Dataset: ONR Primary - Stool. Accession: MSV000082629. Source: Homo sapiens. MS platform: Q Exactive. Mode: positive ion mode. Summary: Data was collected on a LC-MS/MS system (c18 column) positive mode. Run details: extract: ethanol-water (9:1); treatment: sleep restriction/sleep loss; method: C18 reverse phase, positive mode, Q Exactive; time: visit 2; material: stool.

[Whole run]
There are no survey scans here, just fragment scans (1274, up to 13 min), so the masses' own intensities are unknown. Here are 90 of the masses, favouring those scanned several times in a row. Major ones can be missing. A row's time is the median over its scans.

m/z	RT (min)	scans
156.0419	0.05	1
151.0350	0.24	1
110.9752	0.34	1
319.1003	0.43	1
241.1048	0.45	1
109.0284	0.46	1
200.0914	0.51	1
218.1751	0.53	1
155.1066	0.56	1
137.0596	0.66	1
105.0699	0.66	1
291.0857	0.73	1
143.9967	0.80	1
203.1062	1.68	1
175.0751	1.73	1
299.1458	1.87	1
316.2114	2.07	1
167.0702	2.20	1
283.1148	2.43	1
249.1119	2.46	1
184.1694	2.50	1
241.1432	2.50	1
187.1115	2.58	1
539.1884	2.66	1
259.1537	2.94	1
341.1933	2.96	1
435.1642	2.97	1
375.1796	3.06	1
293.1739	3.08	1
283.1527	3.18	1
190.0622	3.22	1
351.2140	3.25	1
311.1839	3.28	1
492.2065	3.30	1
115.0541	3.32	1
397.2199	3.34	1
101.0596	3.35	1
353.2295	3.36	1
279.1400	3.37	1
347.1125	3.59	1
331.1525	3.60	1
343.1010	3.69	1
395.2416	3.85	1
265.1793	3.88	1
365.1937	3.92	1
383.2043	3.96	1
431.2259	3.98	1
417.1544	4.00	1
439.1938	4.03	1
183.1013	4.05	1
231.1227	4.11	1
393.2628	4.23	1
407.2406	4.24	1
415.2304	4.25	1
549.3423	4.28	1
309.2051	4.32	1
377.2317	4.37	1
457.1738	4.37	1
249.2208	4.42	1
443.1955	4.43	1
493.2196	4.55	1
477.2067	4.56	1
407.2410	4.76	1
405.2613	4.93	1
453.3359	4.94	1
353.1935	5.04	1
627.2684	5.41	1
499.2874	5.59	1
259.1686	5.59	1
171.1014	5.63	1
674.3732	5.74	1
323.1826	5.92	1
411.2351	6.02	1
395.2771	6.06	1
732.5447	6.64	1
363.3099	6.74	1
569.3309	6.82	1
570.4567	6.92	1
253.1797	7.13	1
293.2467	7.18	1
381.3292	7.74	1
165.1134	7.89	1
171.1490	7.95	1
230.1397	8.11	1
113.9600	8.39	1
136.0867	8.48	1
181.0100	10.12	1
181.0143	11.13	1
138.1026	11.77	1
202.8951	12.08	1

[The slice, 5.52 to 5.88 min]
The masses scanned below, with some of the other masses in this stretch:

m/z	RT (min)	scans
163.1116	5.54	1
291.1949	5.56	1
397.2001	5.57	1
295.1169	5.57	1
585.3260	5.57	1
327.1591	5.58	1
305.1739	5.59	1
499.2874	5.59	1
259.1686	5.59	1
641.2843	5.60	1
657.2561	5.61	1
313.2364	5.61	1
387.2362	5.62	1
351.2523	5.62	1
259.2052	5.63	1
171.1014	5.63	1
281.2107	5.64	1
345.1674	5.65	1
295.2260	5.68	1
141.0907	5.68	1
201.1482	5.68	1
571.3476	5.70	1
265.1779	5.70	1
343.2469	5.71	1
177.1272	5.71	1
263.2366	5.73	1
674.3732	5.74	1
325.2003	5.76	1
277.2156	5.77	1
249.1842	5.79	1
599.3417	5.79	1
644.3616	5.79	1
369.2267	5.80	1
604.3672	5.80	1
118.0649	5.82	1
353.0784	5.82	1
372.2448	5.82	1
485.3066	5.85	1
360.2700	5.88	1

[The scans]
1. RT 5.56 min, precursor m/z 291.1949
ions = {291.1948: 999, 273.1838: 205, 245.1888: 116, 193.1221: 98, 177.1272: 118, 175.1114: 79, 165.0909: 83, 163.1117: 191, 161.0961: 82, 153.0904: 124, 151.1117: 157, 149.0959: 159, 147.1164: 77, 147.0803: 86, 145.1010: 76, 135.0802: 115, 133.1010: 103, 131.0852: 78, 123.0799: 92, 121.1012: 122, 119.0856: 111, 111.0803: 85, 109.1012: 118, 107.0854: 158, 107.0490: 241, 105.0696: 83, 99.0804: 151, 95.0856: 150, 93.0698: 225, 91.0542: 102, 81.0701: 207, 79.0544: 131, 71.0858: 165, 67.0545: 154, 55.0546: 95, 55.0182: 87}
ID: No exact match. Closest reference: FA 18:3;O2 ([M+H-H2O]+ 293.2111), shifted by -2.0157 (-H2). Ion formula C18H27O3+. The formula is firmer than the structure.
Peak formulas, by exact mass: 291.1948 precursor | 273.1838 C18H25O2+ | 177.1272 C12H17O+ | 175.1114 C12H15O+ | 163.1117 C11H15O+ | 161.0961 C11H13O+ | 153.0904 C9H13O2+ | 149.0959 C10H13O+ | 147.1164 C11H15+ | 147.0803 C10H11O+ | 145.1010 C11H13+ | 135.0802 C9H11O+ | 133.1010 C10H13+ | 131.0852 C10H11+ | 123.0799 C8H11O+ | 121.1012 C9H13+ | 119.0856 C9H11+ | 111.0803 C7H11O+ | 109.1012 C8H13+ | 107.0854 C8H11+ | 107.0490 C7H7O+ | 105.0696 C8H9+ | 99.0804 C6H11O+ | 95.0856 C7H11+ | 93.0698 C7H9+ | 91.0542 C7H7+ | 81.0701 C6H9+ | 79.0544 C6H7+ | 71.0858 C5H11+ | 67.0545 C5H7+ | 55.0546 C4H7+ | 55.0182 C3H3O+

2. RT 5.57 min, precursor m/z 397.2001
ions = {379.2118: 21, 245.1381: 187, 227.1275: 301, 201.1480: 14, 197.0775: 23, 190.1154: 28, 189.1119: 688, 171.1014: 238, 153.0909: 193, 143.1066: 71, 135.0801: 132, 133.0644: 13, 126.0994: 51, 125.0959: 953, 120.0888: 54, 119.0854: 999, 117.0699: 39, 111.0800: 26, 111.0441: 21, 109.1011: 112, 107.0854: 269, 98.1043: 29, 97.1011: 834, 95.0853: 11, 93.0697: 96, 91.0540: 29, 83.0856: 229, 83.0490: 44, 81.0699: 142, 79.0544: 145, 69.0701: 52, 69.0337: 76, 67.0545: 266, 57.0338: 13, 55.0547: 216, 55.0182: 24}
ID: The ion is best explained as C24H29O5+.
Peak formulas, by exact mass: 245.1381 C12H21O5+ | 227.1275 C12H19O4+ | 189.1119 C9H17O4+ | 171.1014 C9H15O3+ | 153.0909 C9H13O2+ | 143.1066 C8H15O2+ | 135.0801 C9H11O+ | 125.0959 C8H13O+ | 119.0854 C9H11+ | 109.1011 C8H13+ | 107.0854 C8H11+ | 97.1011 C7H13+ | 93.0697 C7H9+ | 83.0856 C6H11+ | 83.0490 C5H7O+ | 81.0699 C6H9+ | 79.0544 C6H7+ | 69.0701 C5H9+ | 69.0337 C4H5O+ | 67.0545 C5H7+ | 55.0547 C4H7+

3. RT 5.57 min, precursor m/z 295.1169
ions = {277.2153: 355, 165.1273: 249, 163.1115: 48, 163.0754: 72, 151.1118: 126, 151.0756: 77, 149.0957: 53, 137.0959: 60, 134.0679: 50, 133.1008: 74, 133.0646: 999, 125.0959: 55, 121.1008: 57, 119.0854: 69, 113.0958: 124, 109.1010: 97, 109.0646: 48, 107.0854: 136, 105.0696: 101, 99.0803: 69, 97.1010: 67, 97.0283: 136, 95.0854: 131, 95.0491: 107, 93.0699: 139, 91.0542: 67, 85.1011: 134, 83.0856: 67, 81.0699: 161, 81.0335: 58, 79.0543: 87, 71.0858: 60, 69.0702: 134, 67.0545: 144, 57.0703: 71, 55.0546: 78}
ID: Ion formula C15H19O6+; adduct and structure open. (p = 0.95).
Peak formulas, by exact mass: 165.1273 C11H17O+ | 163.1115 C11H15O+ | 163.0754 C10H11O2+ | 151.1118 C10H15O+ | 151.0756 C9H11O2+ | 149.0957 C10H13O+ | 137.0959 C9H13O+ | 133.1008 C10H13+ | 133.0646 C9H9O+ | 125.0959 C8H13O+ | 121.1008 C9H13+ | 119.0854 C9H11+ | 113.0958 C7H13O+ | 109.1010 C8H13+ | 109.0646 C7H9O+ | 107.0854 C8H11+ | 105.0696 C8H9+ | 99.0803 C6H11O+ | 97.1010 C7H13+ | 97.0283 C5H5O2+ | 95.0854 C7H11+ | 95.0491 C6H7O+ | 93.0699 C7H9+ | 91.0542 C7H7+ | 85.1011 C6H13+ | 83.0856 C6H11+ | 81.0699 C6H9+ | 81.0335 C5H5O+ | 79.0543 C6H7+ | 71.0858 C5H11+ | 69.0702 C5H9+ | 67.0545 C5H7+ | 57.0703 C4H9+ | 55.0546 C4H7+

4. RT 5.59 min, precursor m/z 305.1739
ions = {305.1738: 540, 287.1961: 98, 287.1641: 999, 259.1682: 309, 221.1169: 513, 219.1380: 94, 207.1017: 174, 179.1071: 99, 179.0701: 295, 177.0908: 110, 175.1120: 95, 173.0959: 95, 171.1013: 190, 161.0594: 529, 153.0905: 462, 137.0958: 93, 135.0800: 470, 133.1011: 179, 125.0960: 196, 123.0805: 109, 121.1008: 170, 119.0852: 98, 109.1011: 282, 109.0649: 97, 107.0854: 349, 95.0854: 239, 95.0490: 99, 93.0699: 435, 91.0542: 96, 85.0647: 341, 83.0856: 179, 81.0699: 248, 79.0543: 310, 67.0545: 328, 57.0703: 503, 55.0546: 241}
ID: Ion formula probably C18H25O4+. (p = 0.78).
Peak formulas, by exact mass: 305.1738 precursor | 287.1641 C18H23O3+ | 259.1682 C17H23O2+ | 221.1169 C13H17O3+ | 219.1380 C14H19O2+ | 207.1017 C12H15O3+ | 179.1071 C11H15O2+ | 179.0701 C10H11O3+ | 177.0908 C11H13O2+ | 175.1120 C12H15O+ | 173.0959 C12H13O+ | 171.1013 C9H15O3+ | 161.0594 C10H9O2+ | 153.0905 C9H13O2+ | 137.0958 C9H13O+ | 135.0800 C9H11O+ | 133.1011 C10H13+ | 125.0960 C8H13O+ | 123.0805 C8H11O+ | 121.1008 C9H13+ | 119.0852 C9H11+ | 109.1011 C8H13+ | 109.0649 C7H9O+ | 107.0854 C8H11+ | 95.0854 C7H11+ | 95.0490 C6H7O+ | 93.0699 C7H9+ | 91.0542 C7H7+ | 85.0647 C5H9O+ | 83.0856 C6H11+ | 81.0699 C6H9+ | 79.0543 C6H7+ | 67.0545 C5H7+ | 57.0703 C4H9+ | 55.0546 C4H7+

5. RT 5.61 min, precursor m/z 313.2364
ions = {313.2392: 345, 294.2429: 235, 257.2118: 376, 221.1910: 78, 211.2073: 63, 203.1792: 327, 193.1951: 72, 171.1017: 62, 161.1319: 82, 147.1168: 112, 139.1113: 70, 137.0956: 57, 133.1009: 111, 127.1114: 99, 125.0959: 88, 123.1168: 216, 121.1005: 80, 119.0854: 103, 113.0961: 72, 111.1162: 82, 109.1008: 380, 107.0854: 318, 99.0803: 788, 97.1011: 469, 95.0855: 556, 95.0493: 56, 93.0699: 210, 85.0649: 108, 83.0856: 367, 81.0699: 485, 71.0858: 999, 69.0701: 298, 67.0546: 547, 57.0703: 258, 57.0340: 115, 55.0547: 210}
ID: Ion formula C18H33O4+; adduct and structure open. (p = 1.00).
Possible structures (probability): 0.07 9-hydroxy-9-(4-hydroxy-5-pentyloxolan-2-yl)nonanoic acid, CCCCCC1OC(C(O)CCCCCCCC(=O)O)CC1O as [M+H-H2O]+ | 0.05 CCCCCC1OC1CC1OC1CCCCCCCC(=O)O as [M+H]+ | 0.88 other
Peak formulas, by exact mass: 313.2392 precursor | 257.2118 C15H29O3+ | 203.1792 C15H23+ | 193.1951 C14H25+ | 171.1017 C9H15O3+ | 161.1319 C12H17+ | 147.1168 C11H15+ | 139.1113 C9H15O+ | 137.0956 C9H13O+ | 133.1009 C10H13+ | 127.1114 C8H15O+ | 125.0959 C8H13O+ | 123.1168 C9H15+ | 121.1005 C9H13+ | 119.0854 C9H11+ | 113.0961 C7H13O+ | 111.1162 C8H15+ | 109.1008 C8H13+ | 107.0854 C8H11+ | 99.0803 C6H11O+ | 97.1011 C7H13+ | 95.0855 C7H11+ | 95.0493 C6H7O+ | 93.0699 C7H9+ | 85.0649 C5H9O+ | 83.0856 C6H11+ | 81.0699 C6H9+ | 71.0858 C5H11+ | 69.0701 C5H9+ | 67.0546 C5H7+ | 57.0703 C4H9+ | 57.0340 C3H5O+ | 55.0547 C4H7+

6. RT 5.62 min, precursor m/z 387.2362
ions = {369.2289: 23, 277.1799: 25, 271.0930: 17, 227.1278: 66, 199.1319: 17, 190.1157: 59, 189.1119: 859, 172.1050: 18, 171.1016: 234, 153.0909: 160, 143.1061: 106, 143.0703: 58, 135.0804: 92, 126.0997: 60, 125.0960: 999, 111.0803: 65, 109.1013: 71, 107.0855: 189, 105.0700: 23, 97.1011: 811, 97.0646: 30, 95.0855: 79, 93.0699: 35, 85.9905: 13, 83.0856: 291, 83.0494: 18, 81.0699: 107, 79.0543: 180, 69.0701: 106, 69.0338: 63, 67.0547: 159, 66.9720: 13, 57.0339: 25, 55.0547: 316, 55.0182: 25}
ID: Ion formula C20H35O7+; adduct and structure open. (p = 1.00).
Peak formulas, by exact mass: 227.1278 C12H19O4+ | 189.1119 C9H17O4+ | 171.1016 C9H15O3+ | 153.0909 C9H13O2+ | 143.1061 C8H15O2+ | 143.0703 C7H11O3+ | 135.0804 C9H11O+ | 125.0960 C8H13O+ | 111.0803 C7H11O+ | 109.1013 C8H13+ | 107.0855 C8H11+ | 97.1011 C7H13+ | 95.0855 C7H11+ | 83.0856 C6H11+ | 81.0699 C6H9+ | 79.0543 C6H7+ | 69.0701 C5H9+ | 69.0338 C4H5O+ | 67.0547 C5H7+ | 55.0547 C4H7+

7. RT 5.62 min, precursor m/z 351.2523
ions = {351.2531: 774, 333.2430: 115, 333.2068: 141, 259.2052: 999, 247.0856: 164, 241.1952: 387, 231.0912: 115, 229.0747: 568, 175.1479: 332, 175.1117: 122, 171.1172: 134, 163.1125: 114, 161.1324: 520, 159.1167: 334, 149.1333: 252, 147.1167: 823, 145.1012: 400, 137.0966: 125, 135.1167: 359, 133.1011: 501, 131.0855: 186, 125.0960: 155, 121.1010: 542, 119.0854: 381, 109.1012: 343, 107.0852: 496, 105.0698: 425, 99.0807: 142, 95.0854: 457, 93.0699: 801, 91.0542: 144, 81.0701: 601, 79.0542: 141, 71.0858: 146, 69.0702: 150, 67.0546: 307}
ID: Ion formula C21H35O4+; adduct and structure open. (p = 1.00).
Peak formulas, by exact mass: 351.2531 precursor | 333.2430 C21H33O3+ | 259.2052 C18H27O+ | 241.1952 C18H25+ | 175.1479 C13H19+ | 175.1117 C12H15O+ | 171.1172 C13H15+ | 163.1125 C11H15O+ | 161.1324 C12H17+ | 159.1167 C12H15+ | 149.1333 C11H17+ | 147.1167 C11H15+ | 145.1012 C11H13+ | 137.0966 C9H13O+ | 135.1167 C10H15+ | 133.1011 C10H13+ | 131.0855 C10H11+ | 125.0960 C8H13O+ | 121.1010 C9H13+ | 119.0854 C9H11+ | 109.1012 C8H13+ | 107.0852 C8H11+ | 105.0698 C8H9+ | 99.0807 C6H11O+ | 95.0854 C7H11+ | 93.0699 C7H9+ | 91.0542 C7H7+ | 81.0701 C6H9+ | 79.0542 C6H7+ | 71.0858 C5H11+ | 69.0702 C5H9+ | 67.0546 C5H7+

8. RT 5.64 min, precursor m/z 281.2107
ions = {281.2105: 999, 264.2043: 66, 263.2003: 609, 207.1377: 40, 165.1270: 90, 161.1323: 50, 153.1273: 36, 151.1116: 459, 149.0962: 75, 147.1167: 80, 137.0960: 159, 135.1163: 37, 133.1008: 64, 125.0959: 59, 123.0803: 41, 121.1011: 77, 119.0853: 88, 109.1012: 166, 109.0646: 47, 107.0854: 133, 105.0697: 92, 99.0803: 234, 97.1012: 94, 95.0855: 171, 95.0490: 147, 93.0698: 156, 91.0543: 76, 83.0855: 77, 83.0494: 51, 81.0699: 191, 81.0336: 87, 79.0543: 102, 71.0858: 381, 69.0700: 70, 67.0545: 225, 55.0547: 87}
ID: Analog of FA 18:3;O; mass difference -14.0157, -CH2. That gives C17H28O3 ([M+H]+). Most simply one CH2 fewer (demethylated form or lower homolog), position undetermined. The link is tentative.
Peak formulas, by exact mass: 281.2105 precursor | 263.2003 C17H27O2+ | 165.1270 C11H17O+ | 161.1323 C12H17+ | 153.1273 C10H17O+ | 151.1116 C10H15O+ | 149.0962 C10H13O+ | 147.1167 C11H15+ | 137.0960 C9H13O+ | 135.1163 C10H15+ | 133.1008 C10H13+ | 125.0959 C8H13O+ | 123.0803 C8H11O+ | 121.1011 C9H13+ | 119.0853 C9H11+ | 109.1012 C8H13+ | 109.0646 C7H9O+ | 107.0854 C8H11+ | 105.0697 C8H9+ | 99.0803 C6H11O+ | 97.1012 C7H13+ | 95.0855 C7H11+ | 95.0490 C6H7O+ | 93.0698 C7H9+ | 91.0543 C7H7+ | 83.0855 C6H11+ | 83.0494 C5H7O+ | 81.0699 C6H9+ | 81.0336 C5H5O+ | 79.0543 C6H7+ | 71.0858 C5H11+ | 69.0700 C5H9+ | 67.0545 C5H7+ | 55.0547 C4H7+

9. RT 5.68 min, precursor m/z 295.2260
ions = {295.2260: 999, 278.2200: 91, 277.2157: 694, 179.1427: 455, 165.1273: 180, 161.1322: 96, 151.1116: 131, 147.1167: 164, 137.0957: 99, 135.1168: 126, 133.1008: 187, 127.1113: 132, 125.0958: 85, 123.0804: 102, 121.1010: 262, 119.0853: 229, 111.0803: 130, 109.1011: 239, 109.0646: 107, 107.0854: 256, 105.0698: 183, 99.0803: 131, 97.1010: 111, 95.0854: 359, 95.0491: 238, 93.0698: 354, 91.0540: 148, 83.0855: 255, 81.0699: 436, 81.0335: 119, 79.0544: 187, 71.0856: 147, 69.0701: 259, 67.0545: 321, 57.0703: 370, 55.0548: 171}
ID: C18H31O3+; most likely C18H30O3 as [M+H]+. No structure assigned. (p = 0.88).
Peak formulas, by exact mass: 295.2260 precursor | 277.2157 C18H29O2+ | 179.1427 C12H19O+ | 165.1273 C11H17O+ | 161.1322 C12H17+ | 151.1116 C10H15O+ | 147.1167 C11H15+ | 137.0957 C9H13O+ | 135.1168 C10H15+ | 133.1008 C10H13+ | 127.1113 C8H15O+ | 125.0958 C8H13O+ | 123.0804 C8H11O+ | 121.1010 C9H13+ | 119.0853 C9H11+ | 111.0803 C7H11O+ | 109.1011 C8H13+ | 109.0646 C7H9O+ | 107.0854 C8H11+ | 105.0698 C8H9+ | 99.0803 C6H11O+ | 97.1010 C7H13+ | 95.0854 C7H11+ | 95.0491 C6H7O+ | 93.0698 C7H9+ | 91.0540 C7H7+ | 83.0855 C6H11+ | 81.0699 C6H9+ | 81.0335 C5H5O+ | 79.0544 C6H7+ | 71.0856 C5H11+ | 69.0701 C5H9+ | 67.0545 C5H7+ | 57.0703 C4H9+ | 55.0548 C4H7+

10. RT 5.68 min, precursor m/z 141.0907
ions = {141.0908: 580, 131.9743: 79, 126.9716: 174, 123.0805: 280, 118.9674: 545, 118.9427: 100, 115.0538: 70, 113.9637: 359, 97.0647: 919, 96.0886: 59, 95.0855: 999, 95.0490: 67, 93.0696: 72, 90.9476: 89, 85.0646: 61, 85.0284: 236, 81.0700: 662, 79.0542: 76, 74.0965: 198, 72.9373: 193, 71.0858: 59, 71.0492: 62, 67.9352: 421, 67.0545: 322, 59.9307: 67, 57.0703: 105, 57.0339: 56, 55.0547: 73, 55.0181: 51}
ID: Ion formula C8H13O2+; adduct and structure open. (p = 1.00).
Possible structures for C8H12O2 [M+H]+ (probability): 0.25 Vinylcyclohexene dioxide, C1CC2OC2CC1C1CO1 | 0.75 other
Peak formulas, by exact mass: 141.0908 precursor | 123.0805 C8H11O+ | 97.0647 C6H9O+ | 95.0855 C7H11+ | 95.0490 C6H7O+ | 93.0696 C7H9+ | 85.0646 C5H9O+ | 85.0284 C4H5O2+ | 81.0700 C6H9+ | 79.0542 C6H7+ | 71.0858 C5H11+ | 71.0492 C4H7O+ | 67.0545 C5H7+ | 57.0703 C4H9+ | 57.0339 C3H5O+ | 55.0547 C4H7+ | 55.0181 C3H3O+

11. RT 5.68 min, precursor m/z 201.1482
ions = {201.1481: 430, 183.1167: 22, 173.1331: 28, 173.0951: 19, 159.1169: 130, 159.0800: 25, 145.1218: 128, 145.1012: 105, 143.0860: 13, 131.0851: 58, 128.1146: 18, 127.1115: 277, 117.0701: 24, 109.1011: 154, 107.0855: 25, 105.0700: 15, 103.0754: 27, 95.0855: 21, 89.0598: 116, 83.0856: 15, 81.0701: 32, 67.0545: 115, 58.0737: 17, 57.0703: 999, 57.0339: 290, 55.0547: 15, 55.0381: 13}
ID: Ion formula C11H21O3+; adduct and structure open. (p = 1.00).
Peak formulas, by exact mass: 201.1481 precursor | 145.1218 C8H17O2+ | 131.0851 C10H11+ | 127.1115 C8H15O+ | 109.1011 C8H13+ | 67.0545 C5H7+ | 57.0703 C4H9+ | 57.0339 C3H5O+

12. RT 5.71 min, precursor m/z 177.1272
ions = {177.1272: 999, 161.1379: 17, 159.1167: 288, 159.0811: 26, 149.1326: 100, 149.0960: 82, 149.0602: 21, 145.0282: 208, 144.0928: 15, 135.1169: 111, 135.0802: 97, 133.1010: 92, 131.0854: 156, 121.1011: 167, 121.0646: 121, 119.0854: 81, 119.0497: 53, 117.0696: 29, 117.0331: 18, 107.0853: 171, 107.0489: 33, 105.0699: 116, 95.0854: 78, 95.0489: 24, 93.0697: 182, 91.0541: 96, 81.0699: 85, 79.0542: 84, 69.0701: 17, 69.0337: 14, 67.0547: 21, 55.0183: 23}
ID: Ion formula C12H17O+; adduct and structure open. (p = 1.00).
Peak formulas, by exact mass: 177.1272 precursor | 159.1167 C12H15+ | 149.1326 C11H17+ | 149.0960 C10H13O+ | 135.1169 C10H15+ | 135.0802 C9H11O+ | 133.1010 C10H13+ | 131.0854 C10H11+ | 121.1011 C9H13+ | 121.0646 C8H9O+ | 119.0854 C9H11+ | 119.0497 C8H7O+ | 117.0696 C9H9+ | 107.0853 C8H11+ | 107.0489 C7H7O+ | 105.0699 C8H9+ | 95.0854 C7H11+ | 95.0489 C6H7O+ | 93.0697 C7H9+ | 91.0541 C7H7+ | 81.0699 C6H9+ | 79.0542 C6H7+ | 69.0701 C5H9+ | 69.0337 C4H5O+ | 67.0547 C5H7+ | 55.0183 C3H3O+

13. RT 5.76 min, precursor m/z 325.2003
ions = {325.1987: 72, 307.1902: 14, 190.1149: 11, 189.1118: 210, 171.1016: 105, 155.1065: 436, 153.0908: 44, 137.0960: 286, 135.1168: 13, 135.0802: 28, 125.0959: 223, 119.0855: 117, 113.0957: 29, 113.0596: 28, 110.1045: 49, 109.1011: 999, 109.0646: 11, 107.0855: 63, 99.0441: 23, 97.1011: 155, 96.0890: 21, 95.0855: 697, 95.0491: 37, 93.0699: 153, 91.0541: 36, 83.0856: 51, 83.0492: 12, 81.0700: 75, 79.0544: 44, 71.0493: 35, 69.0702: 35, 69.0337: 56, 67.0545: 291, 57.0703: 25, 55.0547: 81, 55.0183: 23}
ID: Ion formula probably C18H29O5+. (p = 0.59).
Peak formulas, by exact mass: 325.1987 precursor | 189.1118 C9H17O4+ | 171.1016 C9H15O3+ | 155.1065 C9H15O2+ | 153.0908 C9H13O2+ | 137.0960 C9H13O+ | 125.0959 C8H13O+ | 119.0855 C9H11+ | 109.1011 C8H13+ | 107.0855 C8H11+ | 97.1011 C7H13+ | 95.0855 C7H11+ | 93.0699 C7H9+ | 83.0856 C6H11+ | 81.0700 C6H9+ | 79.0544 C6H7+ | 69.0337 C4H5O+ | 67.0545 C5H7+ | 55.0547 C4H7+

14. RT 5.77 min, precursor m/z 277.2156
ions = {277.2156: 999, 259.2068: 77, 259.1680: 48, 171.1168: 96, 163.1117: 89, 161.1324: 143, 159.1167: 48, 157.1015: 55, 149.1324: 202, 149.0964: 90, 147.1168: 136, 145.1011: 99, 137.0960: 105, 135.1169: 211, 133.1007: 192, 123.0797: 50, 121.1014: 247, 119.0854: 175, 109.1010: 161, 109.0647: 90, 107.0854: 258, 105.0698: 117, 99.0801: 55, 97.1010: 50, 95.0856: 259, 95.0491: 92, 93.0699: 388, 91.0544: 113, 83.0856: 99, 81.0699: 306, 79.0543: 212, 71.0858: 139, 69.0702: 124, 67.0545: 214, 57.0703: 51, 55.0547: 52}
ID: [M+H-H2O]+ of FA 18:3;O, C18H30O3; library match, given at the level the spectrum supports. (fatty acid).
Peak formulas, by exact mass: 277.2156 precursor | 163.1117 C11H15O+ | 161.1324 C12H17+ | 159.1167 C12H15+ | 149.1324 C11H17+ | 147.1168 C11H15+ | 145.1011 C11H13+ | 135.1169 C10H15+ | 133.1007 C10H13+ | 123.0797 C8H11O+ | 121.1014 C9H13+ | 119.0854 C9H11+ | 109.1010 C8H13+ | 109.0647 C7H9O+ | 107.0854 C8H11+ | 105.0698 C8H9+ | 99.0801 C6H11O+ | 97.1010 C7H13+ | 95.0856 C7H11+ | 95.0491 C6H7O+ | 93.0699 C7H9+ | 91.0544 C7H7+ | 83.0856 C6H11+ | 81.0699 C6H9+ | 79.0543 C6H7+ | 71.0858 C5H11+ | 69.0702 C5H9+ | 67.0545 C5H7+ | 57.0703 C4H9+ | 55.0547 C4H7+

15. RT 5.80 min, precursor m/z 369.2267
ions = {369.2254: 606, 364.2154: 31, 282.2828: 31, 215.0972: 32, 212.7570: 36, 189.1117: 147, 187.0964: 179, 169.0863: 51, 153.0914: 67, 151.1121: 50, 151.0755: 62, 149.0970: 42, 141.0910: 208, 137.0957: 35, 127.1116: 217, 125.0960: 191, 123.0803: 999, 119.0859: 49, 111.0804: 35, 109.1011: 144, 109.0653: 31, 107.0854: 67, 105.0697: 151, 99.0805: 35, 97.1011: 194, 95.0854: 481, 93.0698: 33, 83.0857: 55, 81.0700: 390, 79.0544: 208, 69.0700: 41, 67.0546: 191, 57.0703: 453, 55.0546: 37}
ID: Ion formula probably C20H33O6+. (p = 0.77).
Peak formulas, by exact mass: 369.2254 precursor | 189.1117 C9H17O4+ | 187.0964 C9H15O4+ | 169.0863 C9H13O3+ | 153.0914 C9H13O2+ | 151.1121 C10H15O+ | 151.0755 C9H11O2+ | 149.0970 C10H13O+ | 141.0910 C8H13O2+ | 127.1116 C8H15O+ | 125.0960 C8H13O+ | 123.0803 C8H11O+ | 119.0859 C9H11+ | 109.1011 C8H13+ | 107.0854 C8H11+ | 105.0697 C8H9+ | 97.1011 C7H13+ | 95.0854 C7H11+ | 83.0857 C6H11+ | 81.0700 C6H9+ | 79.0544 C6H7+ | 69.0700 C5H9+ | 67.0546 C5H7+ | 57.0703 C4H9+

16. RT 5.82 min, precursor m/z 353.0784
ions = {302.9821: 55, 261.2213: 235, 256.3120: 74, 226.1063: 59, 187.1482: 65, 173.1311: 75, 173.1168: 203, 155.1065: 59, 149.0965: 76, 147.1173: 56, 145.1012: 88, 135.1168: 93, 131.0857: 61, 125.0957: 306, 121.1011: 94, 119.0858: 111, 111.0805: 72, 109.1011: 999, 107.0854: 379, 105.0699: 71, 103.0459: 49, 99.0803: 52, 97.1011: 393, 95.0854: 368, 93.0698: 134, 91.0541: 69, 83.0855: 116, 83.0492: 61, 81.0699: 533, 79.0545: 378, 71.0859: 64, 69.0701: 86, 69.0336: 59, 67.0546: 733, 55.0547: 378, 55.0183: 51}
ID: C18H18KO5+; most likely C18H18O5 as [M+K]+. No structure assigned. (p = 0.73).
Peak formulas, by exact mass: 149.0965 C10H13O+ | 147.1173 C11H15+ | 145.1012 C11H13+ | 135.1168 C10H15+ | 131.0857 C10H11+ | 125.0957 C8H13O+ | 121.1011 C9H13+ | 119.0858 C9H11+ | 111.0805 C7H11O+ | 109.1011 C8H13+ | 107.0854 C8H11+ | 105.0699 C8H9+ | 99.0803 C6H11O+ | 97.1011 C7H13+ | 95.0854 C7H11+ | 93.0698 C7H9+ | 91.0541 C7H7+ | 83.0855 C6H11+ | 83.0492 C5H7O+ | 81.0699 C6H9+ | 79.0545 C6H7+ | 71.0859 C5H11+ | 69.0701 C5H9+ | 69.0336 C4H5O+ | 67.0546 C5H7+ | 55.0547 C4H7+ | 55.0183 C3H3O+

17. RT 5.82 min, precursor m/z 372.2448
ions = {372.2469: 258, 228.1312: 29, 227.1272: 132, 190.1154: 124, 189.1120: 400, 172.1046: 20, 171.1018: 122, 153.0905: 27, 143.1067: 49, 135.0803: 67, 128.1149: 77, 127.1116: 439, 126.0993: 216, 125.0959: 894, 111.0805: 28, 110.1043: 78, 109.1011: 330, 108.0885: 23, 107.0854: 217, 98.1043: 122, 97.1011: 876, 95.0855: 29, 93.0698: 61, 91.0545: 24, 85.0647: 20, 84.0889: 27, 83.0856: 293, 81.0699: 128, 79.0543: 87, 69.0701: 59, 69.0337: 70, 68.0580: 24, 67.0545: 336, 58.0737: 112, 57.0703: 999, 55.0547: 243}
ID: Small ions: 171.1018 C9H15O3+, 135.0803 C9H11O+, 127.1116 C8H15O+, 125.0959 C8H13O+, 109.1011 C8H13+, 107.0854 C8H11+, 97.1011 C7H13+, 93.0698 C7H9+, 83.0856 C6H11+, 81.0699 C6H9+, 79.0543 C6H7+, 69.0701 C5H9+, 69.0337 C4H5O+, 67.0545 C5H7+, 57.0703 C4H9+, 55.0547 C4H7+.

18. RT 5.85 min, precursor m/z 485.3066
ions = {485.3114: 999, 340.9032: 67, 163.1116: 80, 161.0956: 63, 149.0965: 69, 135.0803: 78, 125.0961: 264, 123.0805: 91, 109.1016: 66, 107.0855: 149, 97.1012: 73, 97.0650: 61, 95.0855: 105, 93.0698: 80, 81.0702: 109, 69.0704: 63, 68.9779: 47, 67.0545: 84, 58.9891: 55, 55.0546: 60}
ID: Small ions: 163.1116 C11H15O+, 161.0956 C11H13O+, 149.0965 C10H13O+, 135.0803 C9H11O+, 125.0961 C8H13O+, 123.0805 C8H11O+, 109.1016 C8H13+, 107.0855 C8H11+, 97.1012 C7H13+, 97.0650 C6H9O+, 95.0855 C7H11+, 93.0698 C7H9+, 81.0702 C6H9+, 67.0545 C5H7+, 55.0546 C4H7+. Tentative formulas, best first: C24H46NaO8+ 0.20.

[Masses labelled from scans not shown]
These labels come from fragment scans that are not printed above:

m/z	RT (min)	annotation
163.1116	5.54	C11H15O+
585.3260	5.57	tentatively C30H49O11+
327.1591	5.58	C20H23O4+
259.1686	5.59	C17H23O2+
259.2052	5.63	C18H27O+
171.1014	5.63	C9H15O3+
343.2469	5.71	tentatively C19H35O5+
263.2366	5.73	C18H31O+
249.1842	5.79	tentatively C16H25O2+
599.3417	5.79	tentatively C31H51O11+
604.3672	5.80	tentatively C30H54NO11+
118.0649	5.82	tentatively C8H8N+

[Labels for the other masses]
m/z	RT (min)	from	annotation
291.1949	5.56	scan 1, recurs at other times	C18H27O3+ (perhaps background, or a peak's tail)
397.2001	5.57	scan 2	C24H29O5+
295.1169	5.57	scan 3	C15H19O6+
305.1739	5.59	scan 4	tentatively C18H25O4+
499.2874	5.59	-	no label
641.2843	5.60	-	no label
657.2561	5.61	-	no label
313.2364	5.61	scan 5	C18H33O4+
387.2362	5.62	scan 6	C20H35O7+
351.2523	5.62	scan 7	C21H35O4+
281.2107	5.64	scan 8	probably C17H28O3 [M+H]+
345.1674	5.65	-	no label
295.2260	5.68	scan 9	probably C18H30O3 [M+H]+
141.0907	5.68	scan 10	C8H13O2+
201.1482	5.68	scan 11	C11H21O3+
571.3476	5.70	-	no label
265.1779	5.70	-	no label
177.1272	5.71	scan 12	C12H17O+
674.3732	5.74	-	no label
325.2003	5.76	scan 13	tentatively C18H29O5+
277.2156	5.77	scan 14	putatively FA 18:3;O, C18H30O3 [M+H-H2O]+
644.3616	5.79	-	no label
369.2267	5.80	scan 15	tentatively C20H33O6+
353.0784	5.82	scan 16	probably C18H18O5 [M+K]+
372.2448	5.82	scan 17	no label
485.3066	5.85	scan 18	no label
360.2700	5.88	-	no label